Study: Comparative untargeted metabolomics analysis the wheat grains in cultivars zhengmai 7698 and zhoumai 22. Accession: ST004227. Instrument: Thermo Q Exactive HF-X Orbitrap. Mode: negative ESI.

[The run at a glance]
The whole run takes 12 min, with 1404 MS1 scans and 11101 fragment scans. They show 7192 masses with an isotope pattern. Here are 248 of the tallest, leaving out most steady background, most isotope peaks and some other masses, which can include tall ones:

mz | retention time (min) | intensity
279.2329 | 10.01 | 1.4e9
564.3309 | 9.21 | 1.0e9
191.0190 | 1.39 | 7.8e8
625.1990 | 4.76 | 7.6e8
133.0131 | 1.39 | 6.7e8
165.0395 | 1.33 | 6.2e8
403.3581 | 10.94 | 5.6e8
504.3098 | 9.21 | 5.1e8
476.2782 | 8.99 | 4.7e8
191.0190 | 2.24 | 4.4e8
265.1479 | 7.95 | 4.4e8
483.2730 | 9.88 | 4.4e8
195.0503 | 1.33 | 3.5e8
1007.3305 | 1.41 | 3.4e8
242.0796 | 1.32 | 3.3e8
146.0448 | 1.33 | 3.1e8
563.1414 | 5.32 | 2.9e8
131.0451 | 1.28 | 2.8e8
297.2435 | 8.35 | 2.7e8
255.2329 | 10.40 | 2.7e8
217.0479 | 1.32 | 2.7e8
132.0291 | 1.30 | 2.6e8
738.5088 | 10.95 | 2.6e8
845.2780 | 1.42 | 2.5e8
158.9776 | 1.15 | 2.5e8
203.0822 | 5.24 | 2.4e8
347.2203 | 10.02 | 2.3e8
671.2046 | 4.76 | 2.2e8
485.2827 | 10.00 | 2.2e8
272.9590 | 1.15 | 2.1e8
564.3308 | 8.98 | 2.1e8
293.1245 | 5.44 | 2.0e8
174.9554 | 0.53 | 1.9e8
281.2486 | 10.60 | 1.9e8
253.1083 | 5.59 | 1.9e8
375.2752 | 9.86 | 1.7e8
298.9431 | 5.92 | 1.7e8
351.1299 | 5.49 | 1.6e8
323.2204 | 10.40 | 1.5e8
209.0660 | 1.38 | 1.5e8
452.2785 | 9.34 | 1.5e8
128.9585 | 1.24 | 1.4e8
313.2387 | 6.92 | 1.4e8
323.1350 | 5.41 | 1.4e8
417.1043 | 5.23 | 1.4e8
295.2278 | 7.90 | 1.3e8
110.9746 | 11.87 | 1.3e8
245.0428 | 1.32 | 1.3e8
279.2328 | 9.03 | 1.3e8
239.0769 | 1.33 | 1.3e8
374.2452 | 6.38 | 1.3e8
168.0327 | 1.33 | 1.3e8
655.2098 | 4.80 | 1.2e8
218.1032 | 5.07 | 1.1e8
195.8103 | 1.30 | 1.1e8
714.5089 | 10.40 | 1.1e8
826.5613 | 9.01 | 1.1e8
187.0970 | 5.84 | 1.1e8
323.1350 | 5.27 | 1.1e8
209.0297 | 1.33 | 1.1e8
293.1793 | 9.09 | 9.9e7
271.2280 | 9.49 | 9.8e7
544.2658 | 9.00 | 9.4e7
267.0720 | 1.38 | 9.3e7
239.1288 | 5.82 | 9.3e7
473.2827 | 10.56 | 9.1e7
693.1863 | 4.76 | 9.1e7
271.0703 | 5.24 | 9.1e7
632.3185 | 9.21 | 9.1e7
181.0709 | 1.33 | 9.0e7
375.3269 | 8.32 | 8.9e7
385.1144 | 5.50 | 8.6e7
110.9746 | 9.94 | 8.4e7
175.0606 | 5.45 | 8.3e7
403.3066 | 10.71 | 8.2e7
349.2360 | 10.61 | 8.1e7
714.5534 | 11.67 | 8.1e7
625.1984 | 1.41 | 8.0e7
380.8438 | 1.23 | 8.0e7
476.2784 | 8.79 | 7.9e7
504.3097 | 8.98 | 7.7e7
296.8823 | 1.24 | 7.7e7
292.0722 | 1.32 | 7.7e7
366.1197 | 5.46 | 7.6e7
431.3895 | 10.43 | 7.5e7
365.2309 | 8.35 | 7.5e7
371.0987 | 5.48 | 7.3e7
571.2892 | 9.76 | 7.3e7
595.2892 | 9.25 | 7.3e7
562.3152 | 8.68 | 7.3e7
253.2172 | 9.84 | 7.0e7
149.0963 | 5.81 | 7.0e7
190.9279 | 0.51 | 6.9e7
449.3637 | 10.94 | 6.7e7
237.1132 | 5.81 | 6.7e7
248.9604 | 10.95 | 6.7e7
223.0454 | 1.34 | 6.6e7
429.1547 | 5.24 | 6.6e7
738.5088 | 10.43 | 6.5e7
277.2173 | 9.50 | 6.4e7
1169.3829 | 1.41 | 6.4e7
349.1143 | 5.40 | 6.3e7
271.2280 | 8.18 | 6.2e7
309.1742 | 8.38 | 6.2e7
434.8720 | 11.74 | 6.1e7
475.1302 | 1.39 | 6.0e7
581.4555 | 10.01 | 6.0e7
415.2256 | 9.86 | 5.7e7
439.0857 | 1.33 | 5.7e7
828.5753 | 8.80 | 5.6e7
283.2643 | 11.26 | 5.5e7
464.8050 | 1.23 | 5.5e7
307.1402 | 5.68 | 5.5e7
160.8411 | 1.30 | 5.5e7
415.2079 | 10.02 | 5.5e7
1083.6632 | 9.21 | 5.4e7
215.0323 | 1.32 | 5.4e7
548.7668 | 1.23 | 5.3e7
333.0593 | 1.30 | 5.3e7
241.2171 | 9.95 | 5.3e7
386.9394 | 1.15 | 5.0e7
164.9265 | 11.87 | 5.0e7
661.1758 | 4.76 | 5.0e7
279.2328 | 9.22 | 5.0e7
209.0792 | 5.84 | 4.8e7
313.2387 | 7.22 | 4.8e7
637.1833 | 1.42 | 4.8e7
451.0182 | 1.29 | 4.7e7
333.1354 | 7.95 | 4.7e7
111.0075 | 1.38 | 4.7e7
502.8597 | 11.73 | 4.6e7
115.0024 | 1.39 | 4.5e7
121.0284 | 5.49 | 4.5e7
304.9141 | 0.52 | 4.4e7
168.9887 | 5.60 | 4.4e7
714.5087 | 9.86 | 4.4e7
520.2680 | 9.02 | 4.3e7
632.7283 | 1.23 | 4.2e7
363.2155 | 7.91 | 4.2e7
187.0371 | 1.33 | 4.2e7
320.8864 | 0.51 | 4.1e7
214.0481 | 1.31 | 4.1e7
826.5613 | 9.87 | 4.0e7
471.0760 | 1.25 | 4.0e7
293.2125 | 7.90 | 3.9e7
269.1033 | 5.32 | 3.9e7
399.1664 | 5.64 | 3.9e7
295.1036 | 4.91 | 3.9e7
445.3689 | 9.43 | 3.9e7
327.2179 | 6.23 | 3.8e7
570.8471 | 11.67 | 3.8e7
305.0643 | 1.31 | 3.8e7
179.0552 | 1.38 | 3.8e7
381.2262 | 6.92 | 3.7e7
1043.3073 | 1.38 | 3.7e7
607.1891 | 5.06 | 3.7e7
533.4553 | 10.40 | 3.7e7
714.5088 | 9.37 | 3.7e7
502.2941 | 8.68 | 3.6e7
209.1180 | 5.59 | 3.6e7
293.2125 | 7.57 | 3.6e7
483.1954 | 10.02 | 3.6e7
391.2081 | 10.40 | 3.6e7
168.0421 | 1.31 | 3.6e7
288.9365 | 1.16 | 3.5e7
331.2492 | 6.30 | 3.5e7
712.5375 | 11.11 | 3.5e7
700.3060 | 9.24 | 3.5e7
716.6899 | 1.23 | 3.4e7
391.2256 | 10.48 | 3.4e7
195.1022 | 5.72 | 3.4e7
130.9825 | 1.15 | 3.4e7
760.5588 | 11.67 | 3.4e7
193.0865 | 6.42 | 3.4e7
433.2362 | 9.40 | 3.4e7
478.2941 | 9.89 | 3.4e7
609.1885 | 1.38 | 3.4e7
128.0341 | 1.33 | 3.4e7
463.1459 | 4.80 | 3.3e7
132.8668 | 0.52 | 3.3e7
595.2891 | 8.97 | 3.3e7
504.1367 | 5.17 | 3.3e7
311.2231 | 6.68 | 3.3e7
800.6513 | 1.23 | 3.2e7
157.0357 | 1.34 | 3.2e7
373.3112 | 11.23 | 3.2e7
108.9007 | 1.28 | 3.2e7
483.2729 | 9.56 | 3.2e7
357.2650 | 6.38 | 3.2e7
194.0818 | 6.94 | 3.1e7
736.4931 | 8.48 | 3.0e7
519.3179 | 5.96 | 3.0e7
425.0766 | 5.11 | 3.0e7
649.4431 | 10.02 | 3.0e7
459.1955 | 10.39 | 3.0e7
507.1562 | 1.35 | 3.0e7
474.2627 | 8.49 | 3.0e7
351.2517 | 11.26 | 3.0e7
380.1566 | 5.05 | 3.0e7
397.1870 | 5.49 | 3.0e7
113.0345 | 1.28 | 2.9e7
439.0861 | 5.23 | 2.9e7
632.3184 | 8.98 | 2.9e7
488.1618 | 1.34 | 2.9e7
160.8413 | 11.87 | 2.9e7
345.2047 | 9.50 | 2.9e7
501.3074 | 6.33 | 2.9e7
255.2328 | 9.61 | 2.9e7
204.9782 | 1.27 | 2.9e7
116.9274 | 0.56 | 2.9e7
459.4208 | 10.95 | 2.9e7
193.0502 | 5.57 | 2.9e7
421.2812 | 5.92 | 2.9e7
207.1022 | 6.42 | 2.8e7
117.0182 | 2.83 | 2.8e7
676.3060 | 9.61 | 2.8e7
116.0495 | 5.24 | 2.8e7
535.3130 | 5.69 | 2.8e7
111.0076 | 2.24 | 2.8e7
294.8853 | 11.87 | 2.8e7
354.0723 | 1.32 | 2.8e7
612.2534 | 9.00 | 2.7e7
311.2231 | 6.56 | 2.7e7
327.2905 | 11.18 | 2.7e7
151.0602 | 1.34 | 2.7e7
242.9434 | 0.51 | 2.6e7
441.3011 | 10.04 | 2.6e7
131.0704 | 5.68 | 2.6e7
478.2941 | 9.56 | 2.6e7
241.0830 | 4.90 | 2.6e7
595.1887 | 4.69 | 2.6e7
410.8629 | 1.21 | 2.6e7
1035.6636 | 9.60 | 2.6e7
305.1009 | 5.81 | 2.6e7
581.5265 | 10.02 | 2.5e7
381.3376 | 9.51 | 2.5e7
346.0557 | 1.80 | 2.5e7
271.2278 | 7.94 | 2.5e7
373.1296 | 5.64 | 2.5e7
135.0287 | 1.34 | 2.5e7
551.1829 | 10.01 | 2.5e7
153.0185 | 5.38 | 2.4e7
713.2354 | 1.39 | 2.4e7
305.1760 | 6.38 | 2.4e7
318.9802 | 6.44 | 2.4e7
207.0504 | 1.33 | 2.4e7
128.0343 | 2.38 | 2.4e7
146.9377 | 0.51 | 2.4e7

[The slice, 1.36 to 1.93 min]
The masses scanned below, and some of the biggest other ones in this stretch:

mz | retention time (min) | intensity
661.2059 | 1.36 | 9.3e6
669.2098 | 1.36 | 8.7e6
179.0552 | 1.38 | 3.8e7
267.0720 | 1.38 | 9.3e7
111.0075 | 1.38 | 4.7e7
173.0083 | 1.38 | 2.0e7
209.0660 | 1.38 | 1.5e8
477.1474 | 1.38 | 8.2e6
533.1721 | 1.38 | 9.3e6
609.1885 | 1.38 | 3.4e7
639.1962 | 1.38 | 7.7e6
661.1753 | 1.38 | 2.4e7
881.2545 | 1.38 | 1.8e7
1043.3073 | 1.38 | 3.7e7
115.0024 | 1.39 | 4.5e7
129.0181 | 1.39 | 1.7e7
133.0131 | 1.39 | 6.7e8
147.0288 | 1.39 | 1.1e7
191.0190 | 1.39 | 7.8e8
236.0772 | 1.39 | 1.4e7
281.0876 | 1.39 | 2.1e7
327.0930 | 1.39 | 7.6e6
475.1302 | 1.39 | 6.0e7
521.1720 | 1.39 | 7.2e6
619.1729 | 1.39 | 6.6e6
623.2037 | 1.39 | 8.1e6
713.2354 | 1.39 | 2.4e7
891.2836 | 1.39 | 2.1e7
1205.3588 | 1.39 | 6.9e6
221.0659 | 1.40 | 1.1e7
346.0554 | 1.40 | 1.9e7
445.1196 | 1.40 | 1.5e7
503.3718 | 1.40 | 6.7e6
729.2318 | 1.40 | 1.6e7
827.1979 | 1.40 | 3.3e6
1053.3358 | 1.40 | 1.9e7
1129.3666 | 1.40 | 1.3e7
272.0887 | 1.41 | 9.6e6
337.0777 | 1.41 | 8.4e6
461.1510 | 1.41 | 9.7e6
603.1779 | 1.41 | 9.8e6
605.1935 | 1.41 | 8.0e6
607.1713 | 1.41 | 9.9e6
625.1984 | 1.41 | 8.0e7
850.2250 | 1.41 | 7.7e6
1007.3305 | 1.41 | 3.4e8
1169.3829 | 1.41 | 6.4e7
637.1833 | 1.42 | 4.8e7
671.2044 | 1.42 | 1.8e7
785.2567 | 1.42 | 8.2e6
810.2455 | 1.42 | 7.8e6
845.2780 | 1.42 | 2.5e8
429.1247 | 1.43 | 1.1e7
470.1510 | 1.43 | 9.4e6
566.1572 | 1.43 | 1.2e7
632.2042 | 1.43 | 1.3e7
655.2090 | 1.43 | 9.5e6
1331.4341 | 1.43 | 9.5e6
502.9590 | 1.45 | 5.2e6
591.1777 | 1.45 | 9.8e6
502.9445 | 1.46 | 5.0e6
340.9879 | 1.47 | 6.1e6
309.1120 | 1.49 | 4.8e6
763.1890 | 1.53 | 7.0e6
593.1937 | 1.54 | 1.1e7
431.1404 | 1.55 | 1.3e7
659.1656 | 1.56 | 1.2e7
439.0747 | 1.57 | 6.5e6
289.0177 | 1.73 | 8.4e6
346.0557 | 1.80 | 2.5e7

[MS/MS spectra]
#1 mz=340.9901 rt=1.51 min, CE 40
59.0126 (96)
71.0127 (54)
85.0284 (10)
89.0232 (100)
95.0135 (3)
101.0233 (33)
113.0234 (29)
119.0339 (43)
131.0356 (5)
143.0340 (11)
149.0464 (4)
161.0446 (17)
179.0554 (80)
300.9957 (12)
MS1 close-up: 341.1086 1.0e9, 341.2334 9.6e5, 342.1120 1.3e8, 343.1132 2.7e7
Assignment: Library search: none. No formula scored well. The spectrum may be mixed.

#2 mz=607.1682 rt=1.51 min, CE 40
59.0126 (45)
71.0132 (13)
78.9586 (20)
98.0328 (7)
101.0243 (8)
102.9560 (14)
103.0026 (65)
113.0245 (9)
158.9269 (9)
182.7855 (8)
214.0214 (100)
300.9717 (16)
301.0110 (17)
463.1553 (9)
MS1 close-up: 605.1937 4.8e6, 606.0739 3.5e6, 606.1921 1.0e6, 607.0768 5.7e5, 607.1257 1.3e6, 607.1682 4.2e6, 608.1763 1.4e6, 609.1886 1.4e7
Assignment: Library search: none. No formula scored well.

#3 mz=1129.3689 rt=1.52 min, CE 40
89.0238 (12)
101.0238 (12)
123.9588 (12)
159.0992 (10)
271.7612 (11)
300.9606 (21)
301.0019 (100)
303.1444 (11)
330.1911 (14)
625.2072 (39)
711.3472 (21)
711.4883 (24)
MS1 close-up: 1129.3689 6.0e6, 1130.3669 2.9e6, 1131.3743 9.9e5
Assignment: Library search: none. No formula scored well.

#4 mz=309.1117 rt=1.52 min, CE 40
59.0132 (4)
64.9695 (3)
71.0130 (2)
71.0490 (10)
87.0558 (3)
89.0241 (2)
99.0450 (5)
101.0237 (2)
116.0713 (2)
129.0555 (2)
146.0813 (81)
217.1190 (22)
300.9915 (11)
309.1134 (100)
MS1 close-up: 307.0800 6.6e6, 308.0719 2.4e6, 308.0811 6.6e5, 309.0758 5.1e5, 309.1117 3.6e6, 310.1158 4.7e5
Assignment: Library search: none. No formula scored well.

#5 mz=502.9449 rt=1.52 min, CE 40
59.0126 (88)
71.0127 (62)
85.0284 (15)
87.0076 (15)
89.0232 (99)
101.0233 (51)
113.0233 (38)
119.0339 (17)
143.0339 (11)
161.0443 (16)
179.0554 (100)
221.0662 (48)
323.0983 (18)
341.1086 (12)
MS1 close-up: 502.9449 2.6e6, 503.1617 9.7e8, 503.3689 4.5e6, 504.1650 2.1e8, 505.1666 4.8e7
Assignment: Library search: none. No formula scored well. The spectrum may be mixed.

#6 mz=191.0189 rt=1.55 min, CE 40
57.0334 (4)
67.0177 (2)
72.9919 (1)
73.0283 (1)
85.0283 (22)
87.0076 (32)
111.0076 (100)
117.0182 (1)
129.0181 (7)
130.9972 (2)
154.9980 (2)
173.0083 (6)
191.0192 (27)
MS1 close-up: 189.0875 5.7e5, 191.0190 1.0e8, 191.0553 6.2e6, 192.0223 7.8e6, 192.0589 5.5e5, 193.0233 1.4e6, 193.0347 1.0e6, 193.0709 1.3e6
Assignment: Neutral formula C6H8O7 ([M-H]-); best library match Citric acid, SMILES O=C(O)CC(O)(CC(=O)O)C(=O)O. Class: Organic acids and derivatives / Carboxylic acids and derivatives.
Fragment ions:
- m/z 191.0192 C6H7O7- (precursor)
- m/z 173.0083 C6H5O6- (loss of H2O)
- m/z 130.9972 C4H3O5- (piece *C(O)(CC(=O)O)C(=O)O)
- m/z 129.0181 C5H5O4- (loss of CH2O3)
- m/z 111.0076 C5H3O3- (loss of CH4O4)
- m/z 87.0076 C3H3O3-
- m/z 85.0283 C4H5O2-
- m/z 67.0177 C4H3O-
- m/z 57.0334 C3H5O-

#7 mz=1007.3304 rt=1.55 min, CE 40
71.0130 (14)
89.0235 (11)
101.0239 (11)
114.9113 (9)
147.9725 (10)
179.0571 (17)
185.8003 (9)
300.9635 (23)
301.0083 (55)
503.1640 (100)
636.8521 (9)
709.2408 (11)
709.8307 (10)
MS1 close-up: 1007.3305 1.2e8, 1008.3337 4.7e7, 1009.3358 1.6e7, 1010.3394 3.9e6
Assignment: Possibly a dimer of the ion at 503.1640. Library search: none. No formula scored well.

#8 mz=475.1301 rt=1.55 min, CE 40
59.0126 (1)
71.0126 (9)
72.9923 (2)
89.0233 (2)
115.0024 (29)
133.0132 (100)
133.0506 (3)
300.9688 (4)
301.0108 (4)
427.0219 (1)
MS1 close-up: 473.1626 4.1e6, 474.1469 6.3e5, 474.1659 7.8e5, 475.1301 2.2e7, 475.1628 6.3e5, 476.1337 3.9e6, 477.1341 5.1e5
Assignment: Ion formula probably C16H27O16-. Estimated probability 0.51.
Fragment ions:
- m/z 133.0132 C4H5O5-
- m/z 115.0024 C4H3O4-
- m/z 71.0126 C3H3O2-

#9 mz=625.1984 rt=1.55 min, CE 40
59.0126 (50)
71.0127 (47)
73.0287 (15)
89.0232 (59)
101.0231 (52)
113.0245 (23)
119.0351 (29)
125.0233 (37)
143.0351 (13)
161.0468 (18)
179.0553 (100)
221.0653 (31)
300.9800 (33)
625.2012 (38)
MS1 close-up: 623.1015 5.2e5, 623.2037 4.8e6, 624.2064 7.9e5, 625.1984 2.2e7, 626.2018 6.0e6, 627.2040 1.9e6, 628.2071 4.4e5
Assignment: [M-H]- of C25H38O18; a weak lead is COc1ccc(OC2OC(COC3OC(COC4OC(CO)C(O)C(O)C4O)C(O)C(O)C3O)C(O)C(O)C2O)cc1O or something close to it. Estimated probability 0.51.
Fragment ions:
- m/z 625.2012 C25H37O18- (precursor)
- m/z 221.0653 C8H13O7-
- m/z 179.0553 C6H11O6-
- m/z 125.0233 C6H5O3-
- m/z 119.0351 C4H7O4-
- m/z 113.0245 C5H5O3-
- m/z 101.0231 C4H5O3-
- m/z 89.0232 C3H5O3-
- m/z 73.0287 C3H5O2-
- m/z 71.0127 C3H3O2-
- m/z 59.0126 C2H3O2-

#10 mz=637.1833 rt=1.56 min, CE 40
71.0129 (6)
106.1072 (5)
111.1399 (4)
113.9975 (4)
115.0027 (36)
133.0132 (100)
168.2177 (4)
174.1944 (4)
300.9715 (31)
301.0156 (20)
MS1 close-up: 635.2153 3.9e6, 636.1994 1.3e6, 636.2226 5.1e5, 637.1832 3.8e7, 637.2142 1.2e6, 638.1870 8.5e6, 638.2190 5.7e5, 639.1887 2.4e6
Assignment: Ion formula probably C22H37O21-. This ion alone may not settle the call. Estimated probability 0.84.
Fragment ions:
- m/z 133.0132 C4H5O5-
- m/z 115.0027 C4H3O4-
- m/z 71.0129 C3H3O2-

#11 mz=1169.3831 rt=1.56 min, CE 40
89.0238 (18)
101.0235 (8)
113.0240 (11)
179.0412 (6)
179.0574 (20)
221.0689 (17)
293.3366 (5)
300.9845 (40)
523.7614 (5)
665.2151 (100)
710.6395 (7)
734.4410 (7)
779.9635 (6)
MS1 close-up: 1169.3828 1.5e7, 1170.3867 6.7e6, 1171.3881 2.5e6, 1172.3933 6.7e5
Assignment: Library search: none. No formula scored well.

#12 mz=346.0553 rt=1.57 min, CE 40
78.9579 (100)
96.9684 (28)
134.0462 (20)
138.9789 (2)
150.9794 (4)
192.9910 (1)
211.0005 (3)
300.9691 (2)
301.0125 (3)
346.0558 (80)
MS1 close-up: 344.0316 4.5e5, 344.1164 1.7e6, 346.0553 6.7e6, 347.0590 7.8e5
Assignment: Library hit: adenosine 5'-monophosphate; C10H14N5O7P; [M-H]-; C1(O)C(O)C(COP(=O)(O)O)OC1n1cnc2c(N)ncnc21. The isomer 3'-AMP (Nc1ncnc2c1ncn2C1OC(CO)C(OP(=O)(O)O)C1O) fits about as well. (Nucleosides, nucleotides, and analogues / Purine nucleotides).
Fragment ions:
- m/z 346.0558 C10H13N5O7P- (precursor)
- m/z 150.9794 C3H4O5P-
- m/z 138.9789 C2H4O5P-
- m/z 134.0462 C5H4N5-
- m/z 96.9684 H2O4P-
- m/z 78.9579 O3P-

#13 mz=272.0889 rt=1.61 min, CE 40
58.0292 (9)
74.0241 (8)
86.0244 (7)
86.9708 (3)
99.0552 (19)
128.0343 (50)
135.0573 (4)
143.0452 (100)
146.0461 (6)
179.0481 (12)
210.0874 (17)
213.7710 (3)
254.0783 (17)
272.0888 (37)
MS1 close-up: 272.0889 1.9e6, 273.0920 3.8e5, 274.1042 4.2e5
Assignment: The ion is C10H14N3O6-. Estimated probability 1.00. Class: Carboxylic acids and derivatives.
Fragment ions:
- m/z 272.0888 C10H14N3O6- (precursor)
- m/z 210.0874 C9H12N3O3- (loss of CH2O3)
- m/z 143.0452 C5H7N2O3-
- m/z 128.0343 C5H6NO3-
- m/z 99.0552 C4H7N2O-
- m/z 86.0244 C3H4NO2-
- m/z 74.0241 C2H4NO2-
- m/z 58.0292 C2H4NO-

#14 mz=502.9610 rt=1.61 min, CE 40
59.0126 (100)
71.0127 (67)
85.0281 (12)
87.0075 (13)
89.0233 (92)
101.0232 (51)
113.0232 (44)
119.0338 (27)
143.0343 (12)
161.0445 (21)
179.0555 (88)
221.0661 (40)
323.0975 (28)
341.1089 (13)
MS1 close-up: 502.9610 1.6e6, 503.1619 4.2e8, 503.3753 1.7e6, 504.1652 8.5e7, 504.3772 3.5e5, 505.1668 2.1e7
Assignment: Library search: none. No formula scored well. The spectrum may be mixed.

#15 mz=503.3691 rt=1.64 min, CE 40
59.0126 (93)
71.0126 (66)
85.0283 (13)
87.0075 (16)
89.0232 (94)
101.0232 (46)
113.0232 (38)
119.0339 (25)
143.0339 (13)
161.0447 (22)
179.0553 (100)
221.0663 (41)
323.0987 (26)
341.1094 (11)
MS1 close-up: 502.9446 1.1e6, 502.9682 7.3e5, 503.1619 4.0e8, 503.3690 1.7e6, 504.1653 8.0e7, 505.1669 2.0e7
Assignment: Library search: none. No formula scored well. The spectrum may be mixed.

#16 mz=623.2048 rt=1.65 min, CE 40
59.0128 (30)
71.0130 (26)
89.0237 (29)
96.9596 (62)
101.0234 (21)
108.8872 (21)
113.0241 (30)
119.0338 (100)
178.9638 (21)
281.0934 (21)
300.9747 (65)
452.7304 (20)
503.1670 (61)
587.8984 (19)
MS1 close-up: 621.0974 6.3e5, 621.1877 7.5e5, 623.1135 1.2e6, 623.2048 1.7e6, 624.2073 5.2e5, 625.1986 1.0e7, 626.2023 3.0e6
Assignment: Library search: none. No formula scored well.

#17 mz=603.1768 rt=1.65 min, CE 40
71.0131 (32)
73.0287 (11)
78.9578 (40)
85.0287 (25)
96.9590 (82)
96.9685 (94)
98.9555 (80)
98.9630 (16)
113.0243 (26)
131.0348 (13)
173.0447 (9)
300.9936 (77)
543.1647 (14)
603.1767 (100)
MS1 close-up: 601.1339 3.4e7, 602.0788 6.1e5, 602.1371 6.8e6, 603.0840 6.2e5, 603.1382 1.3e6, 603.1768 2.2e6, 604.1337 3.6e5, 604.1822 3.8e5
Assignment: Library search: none. No formula scored well.

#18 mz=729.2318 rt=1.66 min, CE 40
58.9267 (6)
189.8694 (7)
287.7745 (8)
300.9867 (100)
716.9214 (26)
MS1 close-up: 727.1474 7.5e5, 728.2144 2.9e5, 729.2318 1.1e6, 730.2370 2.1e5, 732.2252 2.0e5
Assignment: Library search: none. Tentative formulas, best first: C26H41N4O20-, score 0.10.

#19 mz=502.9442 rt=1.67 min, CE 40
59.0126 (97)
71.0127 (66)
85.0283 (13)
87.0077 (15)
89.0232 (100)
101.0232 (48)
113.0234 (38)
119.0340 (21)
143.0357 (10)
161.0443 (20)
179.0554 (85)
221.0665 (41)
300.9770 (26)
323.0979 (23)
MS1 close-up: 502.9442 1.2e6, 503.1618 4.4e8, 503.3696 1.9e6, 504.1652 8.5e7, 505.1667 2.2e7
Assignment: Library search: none. No formula scored well. The spectrum may be mixed.

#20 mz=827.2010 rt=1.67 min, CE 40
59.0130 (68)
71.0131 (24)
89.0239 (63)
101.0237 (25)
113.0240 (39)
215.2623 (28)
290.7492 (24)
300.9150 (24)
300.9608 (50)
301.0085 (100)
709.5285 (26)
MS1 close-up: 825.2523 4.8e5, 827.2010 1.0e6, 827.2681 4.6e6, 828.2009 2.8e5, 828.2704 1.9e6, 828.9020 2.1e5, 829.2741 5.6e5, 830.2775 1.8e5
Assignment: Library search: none. No formula scored well. The spectrum may be mixed.

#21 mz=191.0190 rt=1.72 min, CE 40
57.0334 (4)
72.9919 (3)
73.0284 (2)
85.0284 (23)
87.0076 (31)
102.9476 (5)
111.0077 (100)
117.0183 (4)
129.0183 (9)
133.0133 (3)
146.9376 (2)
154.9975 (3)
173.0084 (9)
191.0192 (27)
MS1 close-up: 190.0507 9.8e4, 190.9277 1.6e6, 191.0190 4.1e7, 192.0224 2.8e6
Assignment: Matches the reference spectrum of Citric acid. Formula C6H8O7, ion [M-H]-, structure O=C(O)CC(O)(CC(=O)O)C(=O)O.
Fragment ions:
- m/z 191.0192 C6H7O7- (precursor)
- m/z 173.0084 C6H5O6- (loss of H2O)
- m/z 129.0183 C5H5O4- (loss of CH2O3)
- m/z 111.0077 C5H3O3- (loss of CH4O4)
- m/z 87.0076 C3H3O3-
- m/z 85.0284 C4H5O2-
- m/z 57.0334 C3H5O-

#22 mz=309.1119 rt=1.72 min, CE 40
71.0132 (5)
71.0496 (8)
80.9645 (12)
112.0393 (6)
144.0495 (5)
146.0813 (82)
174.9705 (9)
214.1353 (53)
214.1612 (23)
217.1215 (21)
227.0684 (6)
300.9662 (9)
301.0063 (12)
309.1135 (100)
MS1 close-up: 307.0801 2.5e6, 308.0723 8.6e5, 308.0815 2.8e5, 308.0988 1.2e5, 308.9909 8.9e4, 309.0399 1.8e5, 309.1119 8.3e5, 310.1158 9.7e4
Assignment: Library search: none. No formula scored well.

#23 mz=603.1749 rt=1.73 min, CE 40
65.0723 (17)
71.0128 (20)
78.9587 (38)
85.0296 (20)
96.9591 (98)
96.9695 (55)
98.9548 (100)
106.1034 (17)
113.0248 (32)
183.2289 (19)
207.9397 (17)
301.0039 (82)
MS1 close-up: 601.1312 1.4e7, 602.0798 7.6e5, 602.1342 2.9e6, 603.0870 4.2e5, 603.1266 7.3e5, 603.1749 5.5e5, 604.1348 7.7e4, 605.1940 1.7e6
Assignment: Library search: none. No formula scored well. The spectrum may be mixed.

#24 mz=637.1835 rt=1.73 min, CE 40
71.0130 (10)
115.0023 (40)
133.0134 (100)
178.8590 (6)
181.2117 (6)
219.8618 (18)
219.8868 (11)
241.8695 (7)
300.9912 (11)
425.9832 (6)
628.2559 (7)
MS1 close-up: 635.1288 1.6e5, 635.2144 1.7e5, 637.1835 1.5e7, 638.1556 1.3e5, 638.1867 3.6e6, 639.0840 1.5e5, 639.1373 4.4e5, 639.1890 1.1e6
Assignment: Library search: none. No formula scored well.

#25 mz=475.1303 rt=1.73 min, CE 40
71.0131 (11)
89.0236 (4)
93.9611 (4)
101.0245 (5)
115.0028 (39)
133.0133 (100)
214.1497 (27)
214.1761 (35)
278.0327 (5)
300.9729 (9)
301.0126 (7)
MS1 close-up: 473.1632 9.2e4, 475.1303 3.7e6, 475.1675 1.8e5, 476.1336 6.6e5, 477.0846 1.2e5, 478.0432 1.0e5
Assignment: Ion formula probably C16H27O16-. This ion alone may not settle the call. Estimated probability 0.85.
Fragment ions:
- m/z 133.0133 C4H5O5-
- m/z 115.0028 C4H3O4-
- m/z 101.0245 C4H5O3-
- m/z 89.0236 C3H5O3-
- m/z 71.0131 C3H3O2-

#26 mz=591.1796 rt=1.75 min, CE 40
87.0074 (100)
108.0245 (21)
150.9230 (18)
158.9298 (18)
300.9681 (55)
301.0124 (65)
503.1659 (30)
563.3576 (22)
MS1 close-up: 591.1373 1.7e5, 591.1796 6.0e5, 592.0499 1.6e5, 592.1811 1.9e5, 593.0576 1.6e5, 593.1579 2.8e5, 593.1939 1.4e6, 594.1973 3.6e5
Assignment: Likely formula C21H36O19 ([M-H]-, ion C21H35O19-). A better scan would help confirm this. Estimated probability 0.79.
Chance of each structure for C21H36O19 [M-H]-:
- 4% O=C(O)C1(O)CC(O)C(OC2OC(C(O)CO)C(O)C(OC3OC(CO)C(O)C(O)C3O)C2O)C(C(O)CO)O1 (in silico)
- 4% alpha-KDN-(2->3)-Galp-(1->4)-Glcp, O=C(O)C1(OC2C(O)C(CO)OC(OC3C(CO)OC(O)C(O)C3O)C2O)CC(O)C(O)C(C(O)C(O)CO)O1
- 3% O=C(O)C1(OCC2OC(OC3C(CO)OC(O)C(O)C3O)C(O)C(O)C2O)CC(O)C(O)C(C(O)C(O)CO)O1
- 89% none of these
Fragment ions:
- m/z 87.0074 C3H3O3-

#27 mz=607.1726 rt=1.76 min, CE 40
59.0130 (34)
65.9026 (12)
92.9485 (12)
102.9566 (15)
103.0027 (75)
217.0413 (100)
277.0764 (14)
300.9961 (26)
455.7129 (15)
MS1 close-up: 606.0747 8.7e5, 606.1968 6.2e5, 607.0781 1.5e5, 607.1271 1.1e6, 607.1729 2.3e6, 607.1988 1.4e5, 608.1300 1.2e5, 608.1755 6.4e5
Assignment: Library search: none. No formula scored well.

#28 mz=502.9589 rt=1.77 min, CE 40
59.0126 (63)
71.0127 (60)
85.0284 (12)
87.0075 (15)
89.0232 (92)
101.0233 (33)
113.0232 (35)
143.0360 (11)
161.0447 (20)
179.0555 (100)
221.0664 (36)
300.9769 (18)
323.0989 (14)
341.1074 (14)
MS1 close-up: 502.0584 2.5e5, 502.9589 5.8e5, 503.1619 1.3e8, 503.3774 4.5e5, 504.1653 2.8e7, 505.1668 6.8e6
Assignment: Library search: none. No formula scored well. The spectrum may be mixed.

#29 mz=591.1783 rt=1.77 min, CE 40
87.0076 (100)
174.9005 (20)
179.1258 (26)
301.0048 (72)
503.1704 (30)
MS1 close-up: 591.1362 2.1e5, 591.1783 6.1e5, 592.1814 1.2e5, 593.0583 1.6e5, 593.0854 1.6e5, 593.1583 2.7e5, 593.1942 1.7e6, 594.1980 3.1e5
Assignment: Ion formula probably C21H35O19-. A better scan would help confirm this.

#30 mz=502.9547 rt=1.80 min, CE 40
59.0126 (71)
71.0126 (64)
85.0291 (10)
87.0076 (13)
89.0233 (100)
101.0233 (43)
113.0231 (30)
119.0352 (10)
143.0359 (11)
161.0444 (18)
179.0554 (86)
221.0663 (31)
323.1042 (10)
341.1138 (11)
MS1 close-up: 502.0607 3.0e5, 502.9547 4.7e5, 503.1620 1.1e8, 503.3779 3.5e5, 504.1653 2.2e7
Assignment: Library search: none. No formula scored well. The spectrum may be mixed.

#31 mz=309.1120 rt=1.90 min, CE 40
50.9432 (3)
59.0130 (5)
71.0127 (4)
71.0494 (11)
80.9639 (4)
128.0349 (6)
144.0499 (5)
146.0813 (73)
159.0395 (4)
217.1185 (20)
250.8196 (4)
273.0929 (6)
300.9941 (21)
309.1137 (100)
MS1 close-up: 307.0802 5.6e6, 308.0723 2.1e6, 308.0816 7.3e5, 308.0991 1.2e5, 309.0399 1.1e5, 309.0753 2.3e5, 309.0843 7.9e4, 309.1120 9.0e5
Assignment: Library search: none. Tentative formulas, best first: C11H21N2O6S-, score 0.70. Top candidate: [M-H]- of C11H22N2O6S. If C11H21N2O6S-: assigned product ions: 217.1185 C9H17N2O4-, 159.0395 C5H7N2O4-, 146.0813 C6H12NO3-, 128.0349 C5H6NO3-, 80.9639 HO3S-, 71.0494 C4H7O-, 71.0127 C3H3O2-, 59.0130 C2H3O2-.

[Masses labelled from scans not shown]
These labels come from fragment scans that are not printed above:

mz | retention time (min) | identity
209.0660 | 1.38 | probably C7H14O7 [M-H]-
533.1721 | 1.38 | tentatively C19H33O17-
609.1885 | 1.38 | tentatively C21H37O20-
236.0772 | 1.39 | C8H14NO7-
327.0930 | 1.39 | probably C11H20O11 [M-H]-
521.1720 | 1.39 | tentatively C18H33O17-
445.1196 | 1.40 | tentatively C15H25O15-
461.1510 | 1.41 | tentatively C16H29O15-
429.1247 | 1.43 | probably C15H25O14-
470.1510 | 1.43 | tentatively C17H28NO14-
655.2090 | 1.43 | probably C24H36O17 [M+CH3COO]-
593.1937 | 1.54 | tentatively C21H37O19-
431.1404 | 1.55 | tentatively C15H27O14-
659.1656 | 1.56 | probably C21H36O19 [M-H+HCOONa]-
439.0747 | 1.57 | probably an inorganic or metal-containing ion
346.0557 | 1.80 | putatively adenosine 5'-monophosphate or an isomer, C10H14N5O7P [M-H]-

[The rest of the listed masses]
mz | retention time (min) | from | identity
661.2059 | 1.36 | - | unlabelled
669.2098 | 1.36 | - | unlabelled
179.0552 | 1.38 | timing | probably an in-source fragment of the molecule that gives 625.1984 (C25H38O18)
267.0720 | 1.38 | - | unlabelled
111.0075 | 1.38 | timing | probably an in-source fragment of the molecule that gives 191.0190 (putatively Citric acid)
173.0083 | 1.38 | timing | probably [M-H-H2O]- of the molecule that gives 191.0190 (putatively Citric acid)
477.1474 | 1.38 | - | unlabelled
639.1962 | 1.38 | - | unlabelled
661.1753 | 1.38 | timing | probably [M+Cl]- of the molecule that gives 625.1984 (C25H38O18)
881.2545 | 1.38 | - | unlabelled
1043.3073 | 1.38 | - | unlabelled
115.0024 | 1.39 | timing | probably an in-source fragment of the molecule that gives 475.1302 (tentatively C16H27O16-)
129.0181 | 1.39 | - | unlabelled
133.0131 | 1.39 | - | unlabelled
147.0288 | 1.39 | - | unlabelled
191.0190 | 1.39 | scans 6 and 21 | putatively Citric acid, C6H8O7 [M-H]-
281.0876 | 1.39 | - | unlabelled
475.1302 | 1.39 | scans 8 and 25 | tentatively C16H27O16-
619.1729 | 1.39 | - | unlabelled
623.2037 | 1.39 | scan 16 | unlabelled
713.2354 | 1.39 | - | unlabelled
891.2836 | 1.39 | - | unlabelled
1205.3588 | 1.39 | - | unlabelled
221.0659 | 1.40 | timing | probably an in-source fragment of the molecule that gives 625.1984 (C25H38O18)
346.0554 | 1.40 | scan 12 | putatively adenosine 5'-monophosphate or an isomer, C10H14N5O7P [M-H]-
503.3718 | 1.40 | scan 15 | unlabelled
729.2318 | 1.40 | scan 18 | unlabelled
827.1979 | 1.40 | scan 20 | unlabelled
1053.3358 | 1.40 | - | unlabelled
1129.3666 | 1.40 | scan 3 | unlabelled
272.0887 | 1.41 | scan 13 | C10H14N3O6-
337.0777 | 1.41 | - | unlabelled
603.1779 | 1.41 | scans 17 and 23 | unlabelled
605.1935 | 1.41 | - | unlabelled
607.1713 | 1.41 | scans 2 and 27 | unlabelled
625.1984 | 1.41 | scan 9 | tentatively COc1ccc(OC2OC(COC3OC(COC4OC(CO)C(O)C(O)C4O)C(O)C(O)C3O)C(O)C(O)C2O)cc1O or an isomer, C25H38O18 [M-H]-
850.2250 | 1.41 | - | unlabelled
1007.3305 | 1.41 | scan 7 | unlabelled
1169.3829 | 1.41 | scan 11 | unlabelled
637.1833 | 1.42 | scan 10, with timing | probably [M+HCOO]- of the molecule that gives 591.1777 (C21H36O19)
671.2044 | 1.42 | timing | probably [M+HCOO]- of the molecule that gives 625.1984 (C25H38O18)
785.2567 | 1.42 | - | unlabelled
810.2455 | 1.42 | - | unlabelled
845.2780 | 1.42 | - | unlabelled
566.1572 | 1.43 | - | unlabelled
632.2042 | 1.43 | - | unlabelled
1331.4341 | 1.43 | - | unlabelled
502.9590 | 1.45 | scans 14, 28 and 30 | unlabelled
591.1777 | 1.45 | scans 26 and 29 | probably C21H36O19 [M-H]-
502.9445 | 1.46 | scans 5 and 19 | unlabelled
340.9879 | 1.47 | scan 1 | unlabelled
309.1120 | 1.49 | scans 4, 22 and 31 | unlabelled
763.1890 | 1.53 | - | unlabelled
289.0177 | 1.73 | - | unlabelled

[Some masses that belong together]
- At 1.39 min, 3 masses probably come from one molecule, putatively Citric acid (C6H8O7): 191.0190 [M-H]-, 173.0083 [M-H-H2O]- and 111.0075 fragment.
- At 1.41 min, 5 masses probably come from one molecule, tentatively COc1ccc(OC2OC(COC3OC(COC4OC(CO)C(O)C(O)C4O)C(O)C(O)C3O)C(O)C(O)C2O)cc1O or an isomer (C25H38O18): 625.1984 [M-H]-, 671.2044 [M+HCOO]-, 661.1753 [M+Cl]-, 179.0552 fragment and 221.0659 fragment.
- At 1.45 min, 2 masses probably come from one molecule, C21H36O19: 591.1777 [M-H]- and 637.1833 [M+HCOO]-.